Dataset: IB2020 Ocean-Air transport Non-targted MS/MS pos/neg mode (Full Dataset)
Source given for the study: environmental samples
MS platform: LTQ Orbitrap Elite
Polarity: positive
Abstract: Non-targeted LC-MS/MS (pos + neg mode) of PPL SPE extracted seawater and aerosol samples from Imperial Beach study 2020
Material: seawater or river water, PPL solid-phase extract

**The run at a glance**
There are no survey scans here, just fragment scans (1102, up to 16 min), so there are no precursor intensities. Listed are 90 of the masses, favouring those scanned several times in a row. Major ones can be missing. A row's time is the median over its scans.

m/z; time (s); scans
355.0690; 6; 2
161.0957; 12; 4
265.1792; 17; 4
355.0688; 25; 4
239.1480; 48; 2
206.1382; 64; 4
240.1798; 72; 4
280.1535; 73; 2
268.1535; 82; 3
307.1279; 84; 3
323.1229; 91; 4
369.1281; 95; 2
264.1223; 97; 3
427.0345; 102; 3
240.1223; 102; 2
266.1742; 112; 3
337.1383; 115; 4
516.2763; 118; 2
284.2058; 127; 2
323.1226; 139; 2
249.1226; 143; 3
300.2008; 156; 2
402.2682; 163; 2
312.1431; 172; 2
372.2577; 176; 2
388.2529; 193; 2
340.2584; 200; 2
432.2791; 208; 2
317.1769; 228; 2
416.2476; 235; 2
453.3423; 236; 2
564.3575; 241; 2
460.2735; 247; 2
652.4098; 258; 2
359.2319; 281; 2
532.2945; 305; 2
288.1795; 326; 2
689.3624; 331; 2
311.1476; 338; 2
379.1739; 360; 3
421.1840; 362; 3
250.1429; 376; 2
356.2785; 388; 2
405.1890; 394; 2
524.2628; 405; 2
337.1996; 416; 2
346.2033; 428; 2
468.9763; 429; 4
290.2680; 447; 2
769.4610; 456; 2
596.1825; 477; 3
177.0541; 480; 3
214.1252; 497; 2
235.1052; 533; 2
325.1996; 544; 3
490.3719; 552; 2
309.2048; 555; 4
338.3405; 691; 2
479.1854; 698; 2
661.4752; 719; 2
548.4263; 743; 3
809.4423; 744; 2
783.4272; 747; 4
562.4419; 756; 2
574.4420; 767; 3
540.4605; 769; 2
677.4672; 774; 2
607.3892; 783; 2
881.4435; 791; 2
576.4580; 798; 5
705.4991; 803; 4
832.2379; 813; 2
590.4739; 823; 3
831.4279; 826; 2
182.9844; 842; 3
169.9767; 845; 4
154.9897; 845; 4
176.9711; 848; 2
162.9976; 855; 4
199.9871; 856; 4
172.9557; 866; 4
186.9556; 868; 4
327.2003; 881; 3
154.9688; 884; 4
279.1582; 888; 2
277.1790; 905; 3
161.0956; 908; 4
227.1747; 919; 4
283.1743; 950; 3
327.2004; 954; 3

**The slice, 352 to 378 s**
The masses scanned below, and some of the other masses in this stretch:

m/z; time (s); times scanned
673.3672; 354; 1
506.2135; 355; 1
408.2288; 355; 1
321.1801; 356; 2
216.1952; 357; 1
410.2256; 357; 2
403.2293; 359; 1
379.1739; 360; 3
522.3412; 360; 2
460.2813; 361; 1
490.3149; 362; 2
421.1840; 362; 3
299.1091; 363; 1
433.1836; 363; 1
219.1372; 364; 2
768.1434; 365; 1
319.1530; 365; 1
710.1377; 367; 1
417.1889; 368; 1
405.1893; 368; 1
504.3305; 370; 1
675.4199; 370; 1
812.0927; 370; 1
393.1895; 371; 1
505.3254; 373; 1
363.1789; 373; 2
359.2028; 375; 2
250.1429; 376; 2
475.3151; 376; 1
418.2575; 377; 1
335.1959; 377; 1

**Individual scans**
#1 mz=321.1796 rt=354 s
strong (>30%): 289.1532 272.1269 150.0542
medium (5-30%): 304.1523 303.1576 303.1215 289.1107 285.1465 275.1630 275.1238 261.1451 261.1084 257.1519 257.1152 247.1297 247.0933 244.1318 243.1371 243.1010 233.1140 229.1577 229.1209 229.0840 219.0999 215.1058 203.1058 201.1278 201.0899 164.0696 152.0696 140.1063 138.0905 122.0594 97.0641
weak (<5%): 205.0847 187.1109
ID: Ion formula probably C17H25N2O4+.
Peak assignments: m/z 97.0641 C6H9O+; m/z 122.0594 C7H8NO+; m/z 138.0905 C8H12NO+; m/z 140.1063 C8H14NO+; m/z 150.0542 C8H8NO2+; m/z 152.0696 C8H10NO2+; m/z 164.0696 C9H10NO2+; m/z 187.1109 C13H15O+; m/z 201.0899 C13H13O2+; m/z 203.1058 C13H15O2+; m/z 205.0847 C12H13O3+; m/z 215.1058 C14H15O2+; m/z 219.0999 C13H15O3+; m/z 229.0840 C14H13O3+; m/z 229.1209 C15H17O2+; m/z 229.1577 C16H21O+; m/z 244.1318 C15H18NO2+; m/z 257.1152 C16H17O3+; m/z 272.1269 C16H18NO3+; m/z 289.1532 C16H21N2O3+; m/z 304.1523 C17H22NO4+

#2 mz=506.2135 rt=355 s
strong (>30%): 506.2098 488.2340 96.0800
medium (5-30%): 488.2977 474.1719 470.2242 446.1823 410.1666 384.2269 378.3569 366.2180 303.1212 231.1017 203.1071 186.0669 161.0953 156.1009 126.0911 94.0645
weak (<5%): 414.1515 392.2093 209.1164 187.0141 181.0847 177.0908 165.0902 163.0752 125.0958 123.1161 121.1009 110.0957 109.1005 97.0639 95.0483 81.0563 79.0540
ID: Low-mass fragments fit 156.1009 C8H14NO2+, 110.0957 C7H12N+, 109.1005 C8H13+, 96.0800 C6H10N+, 94.0645 C6H8N+, 79.0540 C6H7+.

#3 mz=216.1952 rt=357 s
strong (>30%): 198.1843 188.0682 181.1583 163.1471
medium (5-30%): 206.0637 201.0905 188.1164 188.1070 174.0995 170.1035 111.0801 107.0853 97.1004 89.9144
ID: Composition C12H26NO2+; not identified further. A better scan would help confirm this.
Peak assignments: m/z 97.1004 C7H13+; m/z 107.0853 C8H11+; m/z 111.0801 C7H11O+; m/z 163.1471 C12H19+; m/z 181.1583 C12H21O+; m/z 198.1843 C12H24NO+

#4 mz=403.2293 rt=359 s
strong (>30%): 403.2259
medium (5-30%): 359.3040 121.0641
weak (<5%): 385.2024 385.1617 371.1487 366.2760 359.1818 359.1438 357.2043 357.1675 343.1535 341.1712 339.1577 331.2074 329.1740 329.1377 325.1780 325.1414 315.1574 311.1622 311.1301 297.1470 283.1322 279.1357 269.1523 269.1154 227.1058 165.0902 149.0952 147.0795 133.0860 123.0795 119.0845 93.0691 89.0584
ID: Composition C18H36NaO8+; not identified further. A better scan would help confirm this.

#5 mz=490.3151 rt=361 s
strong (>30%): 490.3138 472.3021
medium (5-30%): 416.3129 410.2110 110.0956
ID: Composition C28H44NO6+; not identified further.
Peak assignments: m/z 110.0956 C7H12N+; m/z 416.3129 C26H42NO3+; m/z 472.3021 C28H42NO5+; m/z 490.3138 precursor
Possible structures for C28H43NO6 [M+H]+ (probability): Borrelidin, CC1CC(C)CC(C)C(O)C(C#N)=CC=CCC(C2CCCC2C(=O)O)OC(=O)CC(O)C(C)C1: 18%; not listed: 82%

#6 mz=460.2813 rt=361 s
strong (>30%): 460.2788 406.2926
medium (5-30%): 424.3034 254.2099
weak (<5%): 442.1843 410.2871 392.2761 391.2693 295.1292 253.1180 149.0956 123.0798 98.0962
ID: Ion formula probably C20H43O11+. What was isolated is the M+1 isotope of that ion.

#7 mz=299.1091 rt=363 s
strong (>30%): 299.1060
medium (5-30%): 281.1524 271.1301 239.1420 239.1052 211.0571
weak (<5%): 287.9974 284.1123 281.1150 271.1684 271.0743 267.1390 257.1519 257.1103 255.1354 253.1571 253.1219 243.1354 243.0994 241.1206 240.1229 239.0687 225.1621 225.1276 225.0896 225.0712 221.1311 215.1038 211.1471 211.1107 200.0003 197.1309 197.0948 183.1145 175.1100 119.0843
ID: Reads as calcium adduct ion (CaC12H23N2O2S+).

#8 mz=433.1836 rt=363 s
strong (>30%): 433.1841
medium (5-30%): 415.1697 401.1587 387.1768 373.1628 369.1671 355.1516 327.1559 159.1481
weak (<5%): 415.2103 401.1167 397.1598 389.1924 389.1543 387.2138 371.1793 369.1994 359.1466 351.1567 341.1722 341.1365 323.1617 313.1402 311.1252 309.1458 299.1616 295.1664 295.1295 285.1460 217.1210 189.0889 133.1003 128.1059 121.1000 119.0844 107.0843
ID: Composition C23H29O8+; not identified further.
Peak assignments: m/z 107.0843 C8H11+; m/z 119.0844 C9H11+; m/z 121.1000 C9H13+; m/z 133.1003 C10H13+; m/z 189.0889 C12H13O2+; m/z 217.1210 C14H17O2+; m/z 285.1460 C18H21O3+; m/z 295.1664 C20H23O2+; m/z 299.1616 C19H23O3+; m/z 309.1458 C20H21O3+; m/z 311.1252 C19H19O4+; m/z 313.1402 C19H21O4+; m/z 323.1617 C21H23O3+; m/z 327.1559 C20H23O4+; m/z 341.1365 C20H21O5+; m/z 341.1722 C21H25O4+; m/z 351.1567 C22H23O4+; m/z 355.1516 C21H23O5+; m/z 359.1466 C20H23O6+; m/z 369.1671 C22H25O5+; m/z 387.1768 C22H27O6+; m/z 389.1924 C22H29O6+; m/z 433.1841 precursor

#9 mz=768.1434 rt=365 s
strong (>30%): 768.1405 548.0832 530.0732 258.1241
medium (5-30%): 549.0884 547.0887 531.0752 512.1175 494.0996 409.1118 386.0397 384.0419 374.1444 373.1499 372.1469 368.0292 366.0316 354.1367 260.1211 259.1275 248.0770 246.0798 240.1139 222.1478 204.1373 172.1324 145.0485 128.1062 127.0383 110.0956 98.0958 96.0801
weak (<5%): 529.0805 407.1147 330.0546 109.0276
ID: Low-mass fragments fit 145.0485 C6H9O4+, 128.1062 C7H14NO+, 127.0383 C6H7O3+, 110.0956 C7H12N+, 98.0958 C6H12N+, 96.0801 C6H10N+.

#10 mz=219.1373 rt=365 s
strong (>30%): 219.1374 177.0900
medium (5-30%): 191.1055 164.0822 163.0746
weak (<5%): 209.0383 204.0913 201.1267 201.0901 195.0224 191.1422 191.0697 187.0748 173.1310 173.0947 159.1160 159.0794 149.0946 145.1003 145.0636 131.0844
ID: Composition C14H19O2+; not identified further.
Peak assignments: m/z 159.0794 C11H11O+; m/z 159.1160 C12H15+; m/z 163.0746 C10H11O2+; m/z 164.0822 C10H12O2+•; m/z 177.0900 C11H13O2+; m/z 191.1055 C12H15O2+; m/z 219.1374 precursor

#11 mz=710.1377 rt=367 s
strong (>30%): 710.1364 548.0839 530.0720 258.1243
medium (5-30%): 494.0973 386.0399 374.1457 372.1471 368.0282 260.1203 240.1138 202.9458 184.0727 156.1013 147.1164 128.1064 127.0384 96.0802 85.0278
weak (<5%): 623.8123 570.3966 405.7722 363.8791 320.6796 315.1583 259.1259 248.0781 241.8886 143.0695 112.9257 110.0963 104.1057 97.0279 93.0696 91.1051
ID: Losses from the precursor: C6H10O5 to 548.0839, C6H12O6 to 530.0720. Low-mass fragments fit 128.1064 C7H14NO+, 127.0384 C6H7O3+, 96.0802 C6H10N+, 85.0278 C4H5O2+.

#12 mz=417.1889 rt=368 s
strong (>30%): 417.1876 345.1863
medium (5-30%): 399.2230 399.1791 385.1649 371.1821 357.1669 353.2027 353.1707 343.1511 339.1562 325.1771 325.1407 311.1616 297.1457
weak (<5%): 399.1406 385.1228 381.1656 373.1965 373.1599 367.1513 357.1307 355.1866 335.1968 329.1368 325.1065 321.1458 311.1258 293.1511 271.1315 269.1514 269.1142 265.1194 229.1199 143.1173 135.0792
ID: Ion formula probably C23H29O7+.

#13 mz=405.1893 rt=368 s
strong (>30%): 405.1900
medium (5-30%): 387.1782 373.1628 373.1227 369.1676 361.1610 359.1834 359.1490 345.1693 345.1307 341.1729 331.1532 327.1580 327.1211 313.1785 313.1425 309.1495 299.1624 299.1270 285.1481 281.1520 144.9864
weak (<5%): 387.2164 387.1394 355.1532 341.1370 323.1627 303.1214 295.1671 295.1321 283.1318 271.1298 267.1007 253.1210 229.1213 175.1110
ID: Likely formula C22H28O7 ([M+H]+, ion C22H29O7+).

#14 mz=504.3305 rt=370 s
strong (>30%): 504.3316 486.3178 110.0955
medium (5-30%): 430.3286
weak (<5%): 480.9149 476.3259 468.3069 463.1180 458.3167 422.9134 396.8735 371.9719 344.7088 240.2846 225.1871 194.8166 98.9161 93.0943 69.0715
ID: Formula candidates: C29H46NO6+ 0.91. The first would be C29H45NO6 as [M+H]+. Under C29H46NO6+: assigned ions: 486.3178 C29H44NO5+, 430.3286 C27H44NO3+, 110.0955 C7H12N+. Losses from the precursor: H2O to 486.3178, C2H2O3 to 430.3286.

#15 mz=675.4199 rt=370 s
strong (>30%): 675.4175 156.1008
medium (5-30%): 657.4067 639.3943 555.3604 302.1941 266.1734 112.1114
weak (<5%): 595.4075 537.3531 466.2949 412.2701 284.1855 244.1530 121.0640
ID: Formula candidates: C37H59N2O9+ 0.44. Losses from the precursor: H2O to 657.4067. Low-mass fragments fit 156.1008 C8H14NO2+, 112.1114 C7H14N+.

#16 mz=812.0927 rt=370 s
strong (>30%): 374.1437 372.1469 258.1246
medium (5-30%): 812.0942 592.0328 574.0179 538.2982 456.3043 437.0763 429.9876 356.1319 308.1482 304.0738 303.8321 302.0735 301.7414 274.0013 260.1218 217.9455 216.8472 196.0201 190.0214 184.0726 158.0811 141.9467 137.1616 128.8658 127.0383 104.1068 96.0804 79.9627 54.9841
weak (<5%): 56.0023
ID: Low-mass fragments fit 127.0383 C6H7O3+, 96.0804 C6H10N+.

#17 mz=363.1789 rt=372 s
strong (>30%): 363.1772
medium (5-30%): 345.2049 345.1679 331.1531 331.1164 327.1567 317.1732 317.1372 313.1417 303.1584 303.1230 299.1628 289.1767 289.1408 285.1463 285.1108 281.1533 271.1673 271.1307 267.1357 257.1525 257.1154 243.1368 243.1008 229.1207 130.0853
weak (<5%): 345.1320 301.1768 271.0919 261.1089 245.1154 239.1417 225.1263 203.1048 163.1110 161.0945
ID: Likely formula C20H26O6 ([M+H]+, ion C20H27O6+).
Peak assignments: m/z 161.0945 C11H13O+; m/z 163.1110 C11H15O+; m/z 203.1048 C13H15O2+; m/z 225.1263 C16H17O+; m/z 229.1207 C15H17O2+; m/z 239.1417 C17H19O+; m/z 243.1368 C16H19O2+; m/z 245.1154 C15H17O3+; m/z 257.1154 C16H17O3+; m/z 257.1525 C17H21O2+; m/z 267.1357 C18H19O2+; m/z 271.1307 C17H19O3+; m/z 271.1673 C18H23O2+; m/z 285.1108 C17H17O4+; m/z 285.1463 C18H21O3+; m/z 289.1408 C17H21O4+; m/z 289.1767 C18H25O3+; m/z 299.1628 C19H23O3+; m/z 301.1768 C19H25O3+; m/z 313.1417 C19H21O4+; m/z 327.1567 C20H23O4+; m/z 345.1679 C20H25O5+; m/z 363.1772 precursor

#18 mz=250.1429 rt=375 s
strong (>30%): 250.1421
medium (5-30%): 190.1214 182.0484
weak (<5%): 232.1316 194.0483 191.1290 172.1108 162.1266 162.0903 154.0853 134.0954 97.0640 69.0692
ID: Composition C14H20NO3+; not identified further.
Peak assignments: m/z 69.0692 C5H9+; m/z 97.0640 C6H9O+; m/z 134.0954 C9H12N+; m/z 162.0903 C10H12NO+; m/z 162.1266 C11H16N+; m/z 172.1108 C12H14N+; m/z 190.1214 C12H16NO+; m/z 232.1316 C14H18NO2+; m/z 250.1421 precursor

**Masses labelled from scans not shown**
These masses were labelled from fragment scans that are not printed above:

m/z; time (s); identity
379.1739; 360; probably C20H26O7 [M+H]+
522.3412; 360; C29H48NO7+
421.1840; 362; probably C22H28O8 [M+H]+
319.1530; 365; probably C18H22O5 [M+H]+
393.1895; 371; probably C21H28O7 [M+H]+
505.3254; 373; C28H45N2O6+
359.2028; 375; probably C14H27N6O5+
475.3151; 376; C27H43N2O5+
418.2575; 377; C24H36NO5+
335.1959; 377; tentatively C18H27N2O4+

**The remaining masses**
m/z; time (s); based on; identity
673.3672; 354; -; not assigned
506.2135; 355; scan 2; not assigned
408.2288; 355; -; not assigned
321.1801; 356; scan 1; tentatively C17H25N2O4+
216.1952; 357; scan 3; probably C12H26NO2+
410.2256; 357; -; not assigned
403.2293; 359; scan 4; probably C18H36NaO8+
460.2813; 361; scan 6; perhaps an isotope peak of C20H43O11+
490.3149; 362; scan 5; C28H44NO6+
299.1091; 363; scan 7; probably a calcium adduct ion
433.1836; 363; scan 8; C23H29O8+
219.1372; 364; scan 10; C14H19O2+
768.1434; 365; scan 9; not assigned
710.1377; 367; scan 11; not assigned
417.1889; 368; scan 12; tentatively C23H29O7+
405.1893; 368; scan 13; probably C22H28O7 [M+H]+
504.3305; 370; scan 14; not assigned
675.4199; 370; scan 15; not assigned
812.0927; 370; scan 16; not assigned
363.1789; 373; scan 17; probably C20H26O6 [M+H]+
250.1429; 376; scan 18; C14H20NO3+